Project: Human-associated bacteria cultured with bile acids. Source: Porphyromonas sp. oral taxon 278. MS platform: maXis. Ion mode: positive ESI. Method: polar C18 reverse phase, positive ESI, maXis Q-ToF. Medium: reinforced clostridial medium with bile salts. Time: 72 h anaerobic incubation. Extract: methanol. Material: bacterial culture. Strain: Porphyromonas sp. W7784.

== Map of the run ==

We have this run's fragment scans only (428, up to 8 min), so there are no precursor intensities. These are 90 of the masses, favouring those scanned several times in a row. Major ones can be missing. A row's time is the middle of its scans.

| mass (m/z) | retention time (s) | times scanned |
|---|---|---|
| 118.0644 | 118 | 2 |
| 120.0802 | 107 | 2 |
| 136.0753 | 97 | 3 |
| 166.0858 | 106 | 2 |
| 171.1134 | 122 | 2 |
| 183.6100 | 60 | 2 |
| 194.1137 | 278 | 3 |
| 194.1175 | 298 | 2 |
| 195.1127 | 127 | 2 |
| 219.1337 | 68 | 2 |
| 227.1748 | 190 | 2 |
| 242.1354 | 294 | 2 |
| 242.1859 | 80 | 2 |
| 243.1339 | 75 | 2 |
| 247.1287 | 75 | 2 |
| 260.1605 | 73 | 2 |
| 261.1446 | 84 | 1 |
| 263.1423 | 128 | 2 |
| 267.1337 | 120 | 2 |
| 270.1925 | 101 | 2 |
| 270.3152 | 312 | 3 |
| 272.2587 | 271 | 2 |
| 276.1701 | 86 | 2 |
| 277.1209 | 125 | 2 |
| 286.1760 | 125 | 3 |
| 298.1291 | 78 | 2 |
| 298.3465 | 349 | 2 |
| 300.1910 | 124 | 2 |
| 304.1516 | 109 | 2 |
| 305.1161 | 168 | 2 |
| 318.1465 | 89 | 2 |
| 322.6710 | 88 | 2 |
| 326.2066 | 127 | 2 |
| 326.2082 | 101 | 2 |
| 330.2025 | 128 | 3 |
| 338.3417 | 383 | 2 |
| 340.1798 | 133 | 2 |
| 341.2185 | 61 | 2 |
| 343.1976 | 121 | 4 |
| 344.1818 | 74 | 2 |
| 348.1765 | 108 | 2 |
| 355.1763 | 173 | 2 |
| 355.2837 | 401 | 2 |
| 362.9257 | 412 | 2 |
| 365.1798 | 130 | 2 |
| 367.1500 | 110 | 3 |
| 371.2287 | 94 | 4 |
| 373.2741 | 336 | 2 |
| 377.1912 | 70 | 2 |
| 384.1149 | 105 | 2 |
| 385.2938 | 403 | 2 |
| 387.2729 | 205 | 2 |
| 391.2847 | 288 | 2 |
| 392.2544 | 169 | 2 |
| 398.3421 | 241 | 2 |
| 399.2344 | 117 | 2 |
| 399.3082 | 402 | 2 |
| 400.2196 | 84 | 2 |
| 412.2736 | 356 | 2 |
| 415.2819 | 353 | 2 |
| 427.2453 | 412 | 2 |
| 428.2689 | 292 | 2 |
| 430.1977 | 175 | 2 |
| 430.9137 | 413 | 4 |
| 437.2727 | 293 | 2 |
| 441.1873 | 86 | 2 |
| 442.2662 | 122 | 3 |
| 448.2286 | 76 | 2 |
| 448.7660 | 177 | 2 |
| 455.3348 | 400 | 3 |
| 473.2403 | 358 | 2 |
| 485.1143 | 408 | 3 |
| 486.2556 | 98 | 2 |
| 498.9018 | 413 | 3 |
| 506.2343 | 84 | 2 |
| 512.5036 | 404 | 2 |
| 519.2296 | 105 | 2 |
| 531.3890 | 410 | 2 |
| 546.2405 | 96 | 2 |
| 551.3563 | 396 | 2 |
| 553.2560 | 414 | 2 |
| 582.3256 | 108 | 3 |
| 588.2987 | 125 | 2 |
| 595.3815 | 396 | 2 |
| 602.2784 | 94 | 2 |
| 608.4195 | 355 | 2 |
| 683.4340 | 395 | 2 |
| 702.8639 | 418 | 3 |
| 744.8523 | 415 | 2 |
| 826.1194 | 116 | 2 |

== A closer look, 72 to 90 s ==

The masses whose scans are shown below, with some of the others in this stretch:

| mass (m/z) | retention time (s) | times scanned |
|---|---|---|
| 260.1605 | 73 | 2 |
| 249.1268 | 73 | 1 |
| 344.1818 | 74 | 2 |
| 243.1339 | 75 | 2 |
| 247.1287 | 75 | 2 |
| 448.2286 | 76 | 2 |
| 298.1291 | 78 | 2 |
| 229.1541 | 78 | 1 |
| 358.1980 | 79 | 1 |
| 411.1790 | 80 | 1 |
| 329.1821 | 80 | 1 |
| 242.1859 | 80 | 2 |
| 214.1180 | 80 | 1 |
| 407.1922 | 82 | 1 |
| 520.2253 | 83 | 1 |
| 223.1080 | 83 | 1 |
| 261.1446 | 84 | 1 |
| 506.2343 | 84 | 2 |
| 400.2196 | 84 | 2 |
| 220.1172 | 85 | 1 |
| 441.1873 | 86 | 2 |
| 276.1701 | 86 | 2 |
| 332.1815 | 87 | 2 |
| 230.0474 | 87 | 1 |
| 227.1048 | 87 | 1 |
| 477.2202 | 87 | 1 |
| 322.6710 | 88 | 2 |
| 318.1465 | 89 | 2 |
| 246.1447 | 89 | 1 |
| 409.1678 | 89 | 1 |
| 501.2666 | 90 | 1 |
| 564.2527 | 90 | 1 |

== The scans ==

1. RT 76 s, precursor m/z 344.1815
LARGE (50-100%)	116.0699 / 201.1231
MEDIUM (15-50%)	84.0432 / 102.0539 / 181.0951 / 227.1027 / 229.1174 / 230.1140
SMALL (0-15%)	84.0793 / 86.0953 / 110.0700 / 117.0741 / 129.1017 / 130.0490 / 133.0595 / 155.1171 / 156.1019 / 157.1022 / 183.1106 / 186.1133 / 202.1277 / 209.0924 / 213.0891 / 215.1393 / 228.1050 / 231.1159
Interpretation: Tentatively Glu-Val-Pro, CC(C)C(NC(=O)C(N)CCC(=O)O)C(=O)N1CCCC1C(=O)O or a related isomer (C15H25N3O6, [M+H]+). Class: Carboxylic acids and derivatives.
Peak formulas, by exact mass: 230.1140 C9H16N3O4+ | 229.1174 C10H17N2O4+ | 227.1027 C10H15N2O4+ | 209.0924 C10H13N2O3+ | 201.1231 C9H17N2O3+ | 156.1019 C8H14NO2+ | 116.0699 C5H10NO2+

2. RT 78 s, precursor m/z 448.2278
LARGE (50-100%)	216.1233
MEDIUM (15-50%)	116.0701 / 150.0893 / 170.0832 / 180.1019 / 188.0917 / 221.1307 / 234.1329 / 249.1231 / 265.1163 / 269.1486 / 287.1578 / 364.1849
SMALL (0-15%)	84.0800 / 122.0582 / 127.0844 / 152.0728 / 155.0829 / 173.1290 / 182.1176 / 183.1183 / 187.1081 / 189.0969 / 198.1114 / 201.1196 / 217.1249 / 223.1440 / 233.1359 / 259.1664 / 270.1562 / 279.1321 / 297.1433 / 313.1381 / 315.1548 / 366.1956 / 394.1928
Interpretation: Ion C19H34N3O9+, likely [M+H]+ of C19H33N3O9; structure open.
Peak formulas, by exact mass: 364.1849 C18H26N3O5+ | 315.1548 C14H23N2O6+ | 313.1381 C14H21N2O6+ | 297.1433 C14H21N2O5+ | 270.1562 C10H24NO7+ | 269.1486 C13H21N2O4+ | 259.1664 C12H23N2O4+ | 234.1329 C10H20NO5+ | 223.1440 C12H19N2O2+ | 216.1233 C10H18NO4+ | 198.1114 C10H16NO3+ | 188.0917 C8H14NO4+ | 187.1081 C8H15N2O3+ | 182.1176 C10H16NO2+ | 180.1019 C10H14NO2+ | 173.1290 C8H17N2O2+ | 170.0832 C11H10N2+• | 116.0701 C5H10NO2+ | 84.0800 C5H10N+
Chance of each structure for C19H33N3O9 [M+H]+: CC(NC(=O)C(NCC(=O)C(O)C(O)C(O)CO)C(C)C)C(=O)N1CCCC1C(=O)O (in silico) 18% | not listed 82%

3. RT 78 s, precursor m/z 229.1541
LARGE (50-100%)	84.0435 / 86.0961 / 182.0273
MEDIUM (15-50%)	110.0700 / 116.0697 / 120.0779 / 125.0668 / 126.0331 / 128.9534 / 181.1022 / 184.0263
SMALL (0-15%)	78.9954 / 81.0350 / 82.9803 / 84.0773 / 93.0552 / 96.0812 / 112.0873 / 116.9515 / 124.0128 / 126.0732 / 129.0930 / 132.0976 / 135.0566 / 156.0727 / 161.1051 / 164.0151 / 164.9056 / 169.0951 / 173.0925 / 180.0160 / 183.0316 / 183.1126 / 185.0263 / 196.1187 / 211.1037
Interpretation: Best ion formula, uncertain: C11H21N2O3+. This scan alone may not settle the call.

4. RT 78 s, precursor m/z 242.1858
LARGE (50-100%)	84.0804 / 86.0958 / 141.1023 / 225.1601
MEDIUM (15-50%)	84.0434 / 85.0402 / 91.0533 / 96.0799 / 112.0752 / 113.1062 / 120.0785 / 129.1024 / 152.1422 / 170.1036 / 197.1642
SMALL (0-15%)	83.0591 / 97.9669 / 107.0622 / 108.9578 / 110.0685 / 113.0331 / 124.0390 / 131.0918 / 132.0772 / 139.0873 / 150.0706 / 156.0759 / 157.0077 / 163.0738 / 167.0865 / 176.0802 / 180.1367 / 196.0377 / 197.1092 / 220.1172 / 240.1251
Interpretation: Ion formula C12H24N3O2+; adduct and structure open. This scan alone may not settle the call.
Peak formulas, by exact mass: 225.1601 C12H21N2O2+ (NH3 lost) | 197.1642 C11H21N2O+ (CH3NO lost) | 156.0759 C6H10N3O2+ (C6H14 lost) | 141.1023 C7H13N2O+ | 139.0873 C7H11N2O+ | 132.0772 C4H10N3O2+ | 129.1024 C6H13N2O+ | 124.0390 C6H6NO2+ | 112.0752 C6H10NO+ | 96.0799 C6H10N+ | 91.0533 C7H7+ | 86.0958 C5H12N+ | 85.0402 C3H5N2O+ | 84.0804 C5H10N+
Chance of each structure for C12H23N3O2 [M+H]+: 3-(4-aminobutyl)-6-(2-methylpropyl)piperazine-2,5-dione, CC(C)CC1NC(=O)C(CCCCN)NC1=O 12% | not listed 88%

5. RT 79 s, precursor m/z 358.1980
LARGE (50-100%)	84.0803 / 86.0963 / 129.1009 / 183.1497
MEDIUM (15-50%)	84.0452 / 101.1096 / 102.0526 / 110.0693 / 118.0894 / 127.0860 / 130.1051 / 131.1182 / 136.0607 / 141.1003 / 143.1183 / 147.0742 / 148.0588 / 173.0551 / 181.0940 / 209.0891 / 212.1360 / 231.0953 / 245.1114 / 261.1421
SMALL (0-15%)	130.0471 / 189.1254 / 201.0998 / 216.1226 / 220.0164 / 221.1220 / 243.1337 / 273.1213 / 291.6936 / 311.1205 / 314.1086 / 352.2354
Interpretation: Best ion formula, uncertain: C16H28N3O6+. This scan alone may not settle the call.
Peak formulas, by exact mass: 273.1213 C12H19NO6+• | 243.1337 C11H19N2O4+ | 216.1226 C10H18NO4+ | 189.1254 C11H15N3+• | 183.1497 C10H19N2O+ | 173.0551 C6H9N2O4+ | 143.1183 C7H15N2O+ | 136.0607 C4H10NO4+ | 131.1182 C6H15N2O+ | 127.0860 C6H11N2O+ | 86.0963 C5H12N+ | 84.0803 C5H10N+ | 84.0452 C4H6NO+

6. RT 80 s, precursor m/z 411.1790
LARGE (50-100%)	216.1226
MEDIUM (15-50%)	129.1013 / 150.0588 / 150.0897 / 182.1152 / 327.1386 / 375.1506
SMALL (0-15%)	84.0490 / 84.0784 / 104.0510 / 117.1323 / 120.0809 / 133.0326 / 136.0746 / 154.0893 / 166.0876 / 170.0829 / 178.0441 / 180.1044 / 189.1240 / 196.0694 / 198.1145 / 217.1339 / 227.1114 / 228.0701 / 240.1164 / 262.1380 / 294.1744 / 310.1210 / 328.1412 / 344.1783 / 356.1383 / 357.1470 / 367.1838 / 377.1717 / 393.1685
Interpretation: Ion C16H31N2O8S+, likely [M+H]+ of C16H30N2O8S; structure open. This scan alone may not settle the call.
Peak formulas, by exact mass: 393.1685 C16H29N2O7S+ (H2O lost) | 357.1470 C16H25N2O5S+ (3 H2O lost) | 356.1383 C13H26NO8S+ (C3H5N lost) | 328.1412 C12H26NO7S+ (C4H5NO lost) | 327.1386 C15H23N2O4S+ | 294.1744 C13H28NO4S+ | 228.0701 C6H14NO8+ | 227.1114 C8H19O7+ | 217.1339 C13H17N2O+ | 216.1226 C10H18NO4+ | 198.1145 C13H14N2+• | 189.1240 C8H17N2O3+ | 180.1044 C7H18NO2S+ | 150.0588 C5H12NO2S+ | 133.0326 C5H9O2S+ | 129.1013 C6H13N2O+ | 120.0809 C8H10N+
Chance of each structure for C16H30N2O8S [M+H]+: CSCCC(NC(=O)C(NCC(=O)C(O)C(O)C(O)CO)C(C)C)C(=O)O (in silico) 7% | CSCCC(NC(=O)C(NCC1(O)OCC(O)C(O)C1O)C(C)C)C(=O)O (in silico) 3% | not listed 90%

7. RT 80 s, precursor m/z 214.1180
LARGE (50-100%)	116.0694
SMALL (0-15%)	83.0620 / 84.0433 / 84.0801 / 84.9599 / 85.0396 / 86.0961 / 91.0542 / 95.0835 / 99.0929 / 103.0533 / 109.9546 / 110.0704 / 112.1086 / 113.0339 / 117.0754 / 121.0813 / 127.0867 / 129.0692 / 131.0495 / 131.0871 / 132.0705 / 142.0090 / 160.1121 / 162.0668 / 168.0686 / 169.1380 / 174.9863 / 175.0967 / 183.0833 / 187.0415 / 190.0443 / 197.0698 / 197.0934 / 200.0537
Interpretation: Ion formula C9H16N3O3+; adduct and structure open. This scan alone may not settle the call.

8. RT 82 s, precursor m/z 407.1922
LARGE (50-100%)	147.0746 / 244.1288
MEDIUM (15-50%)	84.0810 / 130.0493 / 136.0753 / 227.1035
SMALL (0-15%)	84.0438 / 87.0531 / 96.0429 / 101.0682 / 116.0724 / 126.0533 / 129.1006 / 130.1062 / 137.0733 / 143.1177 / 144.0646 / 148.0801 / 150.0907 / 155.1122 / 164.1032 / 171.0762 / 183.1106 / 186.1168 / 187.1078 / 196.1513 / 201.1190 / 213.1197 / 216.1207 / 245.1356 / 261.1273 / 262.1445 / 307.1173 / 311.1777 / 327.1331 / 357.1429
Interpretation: Ion C19H27N4O6+, likely [M+H]+ of C19H26N4O6; structure open.
Peak formulas, by exact mass: 327.1331 C18H19N2O4+ | 262.1445 C15H20NO3+ | 261.1273 C17H15N3+• | 244.1288 C10H18N3O4+ | 227.1035 C10H15N2O4+ | 213.1197 C5H17N4O5+ | 187.1078 C8H15N2O3+ | 171.0762 C7H11N2O3+ | 164.1032 C5H14N3O3+ | 150.0907 C9H12NO+ | 143.1177 C7H15N2O+ | 136.0753 C8H10NO+ | 130.0493 C5H8NO3+ | 84.0810 C5H10N+ | 84.0438 C4H6NO+
Chance of each structure for C19H26N4O6 [M+H]+: Tyr-Pro-Gln, NC(=O)CCC(NC(=O)C1CCCN1C(=O)C(N)Cc1ccc(O)cc1)C(=O)O 32% | CC(NC(=O)CNC(=O)C1CCCN1C(=O)C(N)Cc1ccc(O)cc1)C(=O)O (in silico) 3% | not listed 65%

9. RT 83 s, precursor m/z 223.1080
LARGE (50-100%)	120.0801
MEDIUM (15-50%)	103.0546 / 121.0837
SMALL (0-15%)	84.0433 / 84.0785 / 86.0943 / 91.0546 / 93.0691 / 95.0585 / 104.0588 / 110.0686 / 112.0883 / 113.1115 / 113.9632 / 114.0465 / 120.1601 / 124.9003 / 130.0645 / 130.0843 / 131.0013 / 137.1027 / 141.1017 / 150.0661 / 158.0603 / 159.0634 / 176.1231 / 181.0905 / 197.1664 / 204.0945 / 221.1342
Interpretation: Ion C11H15N2O3+, likely [M+H]+ of C11H14N2O3; structure open. Class: Carboxylic acids and derivatives.
Peak formulas, by exact mass: 158.0603 C10H8NO+ | 141.1017 C7H13N2O+ (C4H2O2 lost) | 130.0645 C9H8N+ (C2H7NO3 lost) | 120.0801 C8H10N+ | 103.0546 C8H7+ | 93.0691 C7H9+ | 91.0546 C7H7+

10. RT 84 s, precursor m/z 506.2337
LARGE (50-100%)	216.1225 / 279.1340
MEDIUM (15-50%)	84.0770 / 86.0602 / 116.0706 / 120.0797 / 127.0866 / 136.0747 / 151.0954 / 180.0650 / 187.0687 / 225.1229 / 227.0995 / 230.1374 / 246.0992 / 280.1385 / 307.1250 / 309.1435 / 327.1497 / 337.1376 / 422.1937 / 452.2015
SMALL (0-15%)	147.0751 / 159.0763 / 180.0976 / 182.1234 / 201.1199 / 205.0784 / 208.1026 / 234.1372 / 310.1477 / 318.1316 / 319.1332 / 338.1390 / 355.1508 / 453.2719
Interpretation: Ion C21H36N3O11+, likely [M+H]+ of C21H35N3O11; structure open.
Peak formulas, by exact mass: 452.2015 C21H30N3O8+ (3 H2O lost) | 422.1937 C20H28N3O7+ | 355.1508 C16H23N2O7+ | 319.1332 C9H23N2O10+ | 318.1316 C14H22O8+• | 309.1435 C15H21N2O5+ | 279.1340 C14H19N2O4+ | 246.0992 C13H14N2O3+• | 234.1372 C13H18N2O2+• | 230.1374 C11H20NO4+ | 225.1229 C11H17N2O3+ | 216.1225 C10H18NO4+ | 180.0976 C5H14N3O4+ | 180.0650 C9H10NO3+ | 159.0763 C6H11N2O3+ | 136.0747 C8H10NO+ | 127.0866 C6H11N2O+ | 116.0706 C5H10NO2+ | 86.0602 C4H8NO+
Chance of each structure for C21H35N3O11 [M+H]+: CC(C)C(NCC(=O)C(O)C(O)C(O)CO)C(=O)NC(CCC(=O)O)C(=O)N1CCCC1C(=O)O (in silico) 13% | not listed 87%

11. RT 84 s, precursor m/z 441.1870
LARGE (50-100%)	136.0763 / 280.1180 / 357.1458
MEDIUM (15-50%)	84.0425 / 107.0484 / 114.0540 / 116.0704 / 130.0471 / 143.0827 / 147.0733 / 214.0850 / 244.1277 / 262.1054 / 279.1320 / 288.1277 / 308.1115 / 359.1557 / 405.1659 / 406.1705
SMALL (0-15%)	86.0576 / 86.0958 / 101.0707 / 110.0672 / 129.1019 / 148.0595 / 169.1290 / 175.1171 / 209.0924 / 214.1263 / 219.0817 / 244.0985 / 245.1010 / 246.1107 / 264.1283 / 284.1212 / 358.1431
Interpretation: Best ion formula, uncertain: C20H29N2O9+.
Peak formulas, by exact mass: 405.1659 C20H25N2O7+ (2 H2O lost) | 359.1557 C16H25NO8+• | 357.1458 C19H21N2O5+ | 308.1115 C15H18NO6+ | 288.1277 C9H22NO9+ | 280.1180 C14H18NO5+ | 245.1010 C11H17O6+ | 244.0985 C17H12N2+• | 219.0817 C16H11O+ | 214.0850 C13H12NO2+ | 209.0924 C10H13N2O3+ | 148.0595 C5H10NO4+ | 136.0763 C8H10NO+ | 129.1019 C6H13N2O+ | 116.0704 C5H10NO2+ | 114.0540 C5H8NO2+ | 107.0484 C7H7O+ | 101.0707 C4H9N2O+ | 86.0958 C5H12N+
Chance of each structure for C20H28N2O9 [M+H]+: O=C(CNC(Cc1ccc(O)cc1)C(=O)N1CCCC1C(=O)O)C(O)C(O)C(O)CO (in silico) 8% | O=C(O)C1CCCN1C(=O)C(Cc1ccc(O)cc1)NCC1(O)OC(CO)C(O)C1O (in silico) 4% | not listed 88%

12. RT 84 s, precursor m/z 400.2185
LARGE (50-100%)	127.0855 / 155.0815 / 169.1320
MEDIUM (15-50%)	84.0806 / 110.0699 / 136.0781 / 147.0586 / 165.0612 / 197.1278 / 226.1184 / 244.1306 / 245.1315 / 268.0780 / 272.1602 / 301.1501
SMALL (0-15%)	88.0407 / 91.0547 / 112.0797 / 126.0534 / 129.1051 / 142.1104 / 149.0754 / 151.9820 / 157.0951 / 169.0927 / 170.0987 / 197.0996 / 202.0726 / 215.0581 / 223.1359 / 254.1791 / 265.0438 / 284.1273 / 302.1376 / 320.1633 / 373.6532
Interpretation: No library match. No confident formula. Low-mass fragments fit 91.0547 C7H7+, 84.0806 C5H10N+.

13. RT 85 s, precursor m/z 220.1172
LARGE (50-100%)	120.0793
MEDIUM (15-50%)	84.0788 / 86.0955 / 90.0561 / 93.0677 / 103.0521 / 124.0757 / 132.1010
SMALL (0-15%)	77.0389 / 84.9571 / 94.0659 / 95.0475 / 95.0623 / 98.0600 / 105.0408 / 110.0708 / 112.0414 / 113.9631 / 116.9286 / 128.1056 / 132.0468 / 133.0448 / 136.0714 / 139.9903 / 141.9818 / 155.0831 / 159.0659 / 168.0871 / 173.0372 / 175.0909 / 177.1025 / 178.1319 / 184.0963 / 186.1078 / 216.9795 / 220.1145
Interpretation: Ion formula C9H18NO5+; adduct and structure open. This scan alone may not settle the call.

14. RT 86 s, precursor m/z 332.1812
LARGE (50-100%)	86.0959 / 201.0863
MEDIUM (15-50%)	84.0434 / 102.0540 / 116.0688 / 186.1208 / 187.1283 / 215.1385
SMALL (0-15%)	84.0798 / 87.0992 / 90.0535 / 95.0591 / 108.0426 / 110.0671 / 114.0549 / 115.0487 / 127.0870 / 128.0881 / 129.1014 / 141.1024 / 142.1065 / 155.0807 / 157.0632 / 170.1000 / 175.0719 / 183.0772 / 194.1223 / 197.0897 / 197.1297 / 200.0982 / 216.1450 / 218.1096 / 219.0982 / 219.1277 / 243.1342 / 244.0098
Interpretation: Best ion formula, uncertain: C14H26N3O6+.
Peak formulas, by exact mass: 243.1342 C11H19N2O4+ (C3H7NO2 lost) | 219.0982 C8H15N2O5+ | 215.1385 C10H19N2O3+ | 201.0863 C8H13N2O4+ | 183.0772 C8H11N2O3+ | 175.0719 C6H11N2O4+ | 155.0807 C7H11N2O2+ | 141.1024 C7H13N2O+ | 129.1014 C6H13N2O+ | 127.0870 C6H11N2O+ | 114.0549 C5H8NO2+ | 102.0540 C4H8NO2+ | 86.0959 C5H12N+ | 84.0434 C4H6NO+
Chance of each structure for C14H25N3O6 [M+H]+: Ile-Glu-Ala, CCC(C)C(N)C(=O)NC(CCC(=O)O)C(=O)NC(C)C(=O)O 22% | not listed 78%

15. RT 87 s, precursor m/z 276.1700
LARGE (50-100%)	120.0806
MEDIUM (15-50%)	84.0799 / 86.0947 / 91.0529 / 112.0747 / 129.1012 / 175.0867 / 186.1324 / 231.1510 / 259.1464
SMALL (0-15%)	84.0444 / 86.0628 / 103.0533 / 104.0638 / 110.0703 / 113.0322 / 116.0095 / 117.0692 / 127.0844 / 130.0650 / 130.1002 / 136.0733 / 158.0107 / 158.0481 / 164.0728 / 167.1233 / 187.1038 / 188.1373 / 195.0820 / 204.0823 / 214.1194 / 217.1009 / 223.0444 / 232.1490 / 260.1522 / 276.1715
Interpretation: Ion C15H22N3O2+, likely [M+H]+ of C15H21N3O2; structure open. This scan alone may not settle the call.
Peak formulas, by exact mass: 276.1715 C15H22N3O2+ precursor | 175.0867 C10H11N2O+ | 130.0650 C9H8N+ | 120.0806 C8H10N+ | 117.0692 C9H9+ | 112.0747 C6H10NO+ | 110.0703 C5H8N3+ | 103.0533 C8H7+ | 84.0799 C5H10N+ | 84.0444 C4H6NO+
Chance of each structure: 3-(4-aminobutyl)-6-benzylpiperazine-2,5-dione, NCCCCC1NC(=O)C(Cc2ccccc2)NC1=O as [M+H]+ 12% | Lysylphenylalanine, NCCCCC(N)C(=O)NC(Cc1ccccc1)C(=O)O as [M+H-H2O]+ 4% | CC1(C(N)=O)CCCN1C(=O)CNCc1ccccc1 as [M+H]+ (in silico) 4% | not listed 80%

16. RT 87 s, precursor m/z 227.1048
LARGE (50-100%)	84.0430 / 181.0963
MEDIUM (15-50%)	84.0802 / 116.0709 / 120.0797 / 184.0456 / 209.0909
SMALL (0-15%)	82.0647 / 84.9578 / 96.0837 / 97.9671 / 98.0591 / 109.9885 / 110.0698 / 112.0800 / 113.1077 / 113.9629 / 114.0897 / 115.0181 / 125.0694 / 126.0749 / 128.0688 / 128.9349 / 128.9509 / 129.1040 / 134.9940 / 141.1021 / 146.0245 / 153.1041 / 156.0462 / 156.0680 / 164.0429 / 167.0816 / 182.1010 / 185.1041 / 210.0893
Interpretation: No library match. No confident formula. Low-mass fragments fit 116.0709 C5H10NO2+, 113.1077 C6H13N2+, 84.0802 C5H10N+, 82.0647 C5H8N+.

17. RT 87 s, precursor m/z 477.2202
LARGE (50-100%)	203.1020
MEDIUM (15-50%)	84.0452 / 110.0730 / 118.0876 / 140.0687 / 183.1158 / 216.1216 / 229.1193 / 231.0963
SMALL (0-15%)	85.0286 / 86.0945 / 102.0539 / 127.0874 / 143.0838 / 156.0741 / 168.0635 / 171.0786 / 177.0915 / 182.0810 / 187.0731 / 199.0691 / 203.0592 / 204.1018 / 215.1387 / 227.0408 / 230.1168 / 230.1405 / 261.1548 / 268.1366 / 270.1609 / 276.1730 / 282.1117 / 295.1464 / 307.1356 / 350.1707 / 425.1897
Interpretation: Ion C19H33N4O10+, likely [M+H]+ of C19H32N4O10; structure open. This scan alone may not settle the call.
Peak formulas, by exact mass: 425.1897 C15H29N4O10+ (C4H4 lost) | 350.1707 C17H24N3O5+ | 282.1117 C17H16NO3+ | 270.1609 C16H20N3O+ | 261.1548 C10H21N4O4+ | 231.0963 C9H15N2O5+ | 230.1168 C14H16NO2+ | 229.1193 C10H17N2O4+ | 215.1387 C10H19N2O3+ | 204.1018 C12H14NO2+ | 203.1020 C8H15N2O4+ | 183.1158 C14H15+ | 182.0810 C9H12NO3+ | 177.0915 C11H13O2+ | 140.0687 C5H8N4O+• | 127.0874 C6H11N2O+ | 85.0286 C4H5O2+ | 84.0452 C4H6NO+

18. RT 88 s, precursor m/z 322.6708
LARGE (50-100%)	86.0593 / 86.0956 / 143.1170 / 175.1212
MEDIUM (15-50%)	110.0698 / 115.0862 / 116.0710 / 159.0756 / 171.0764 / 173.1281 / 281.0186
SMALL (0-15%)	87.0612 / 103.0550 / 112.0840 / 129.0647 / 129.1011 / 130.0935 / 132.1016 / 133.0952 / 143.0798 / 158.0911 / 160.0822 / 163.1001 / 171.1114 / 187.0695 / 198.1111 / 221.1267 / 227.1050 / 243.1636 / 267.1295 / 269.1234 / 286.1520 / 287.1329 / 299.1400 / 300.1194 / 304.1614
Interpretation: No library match. No confident formula. Low-mass fragments fit 116.0710 C5H10NO2+, 115.0862 C5H11N2O+, 103.0550 C8H7+, 86.0956 C5H12N+, 86.0593 C4H8NO+.

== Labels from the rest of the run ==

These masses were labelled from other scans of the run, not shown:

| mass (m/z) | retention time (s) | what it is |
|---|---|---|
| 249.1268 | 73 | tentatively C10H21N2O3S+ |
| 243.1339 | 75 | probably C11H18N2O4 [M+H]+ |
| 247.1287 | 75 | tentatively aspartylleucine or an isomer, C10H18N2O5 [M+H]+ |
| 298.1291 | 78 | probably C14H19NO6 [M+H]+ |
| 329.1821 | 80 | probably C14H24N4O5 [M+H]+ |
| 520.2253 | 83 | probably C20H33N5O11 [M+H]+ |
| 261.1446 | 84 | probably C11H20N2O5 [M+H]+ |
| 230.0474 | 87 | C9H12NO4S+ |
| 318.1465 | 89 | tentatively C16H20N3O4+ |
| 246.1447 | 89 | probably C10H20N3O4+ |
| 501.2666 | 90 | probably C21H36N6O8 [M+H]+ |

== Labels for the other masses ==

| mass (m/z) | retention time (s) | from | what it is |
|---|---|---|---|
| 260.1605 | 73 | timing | probably [M+NH4]+ of the molecule that gives 243.1339 (C11H18N2O4) |
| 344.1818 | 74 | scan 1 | tentatively Glu-Val-Pro or an isomer, C15H25N3O6 [M+H]+ |
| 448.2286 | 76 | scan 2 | probably C19H33N3O9 [M+H]+ |
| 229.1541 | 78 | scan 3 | tentatively C11H21N2O3+ |
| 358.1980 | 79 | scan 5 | tentatively C16H28N3O6+ |
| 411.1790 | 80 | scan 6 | probably C16H30N2O8S [M+H]+ |
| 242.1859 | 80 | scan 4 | probably C12H24N3O2+ |
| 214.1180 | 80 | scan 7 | probably C9H16N3O3+ |
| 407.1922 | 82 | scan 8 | probably C19H26N4O6 [M+H]+ |
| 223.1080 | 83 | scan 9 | probably C11H14N2O3 [M+H]+ |
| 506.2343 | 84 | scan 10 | probably C21H35N3O11 [M+H]+ |
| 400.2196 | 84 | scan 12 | unlabelled |
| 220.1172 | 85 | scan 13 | probably C9H18NO5+ |
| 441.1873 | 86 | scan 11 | tentatively C20H29N2O9+ |
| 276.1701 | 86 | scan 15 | probably C15H21N3O2 [M+H]+ |
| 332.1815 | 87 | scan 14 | tentatively C14H26N3O6+ |
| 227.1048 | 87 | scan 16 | unlabelled |
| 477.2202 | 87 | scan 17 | probably C19H32N4O10 [M+H]+ |
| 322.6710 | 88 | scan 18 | unlabelled |
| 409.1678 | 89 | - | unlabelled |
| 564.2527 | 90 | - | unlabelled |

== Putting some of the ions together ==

- At 75 s, 2 masses probably come from one molecule, C11H18N2O4: 243.1339 [M+H]+ and 260.1605 [M+NH4]+.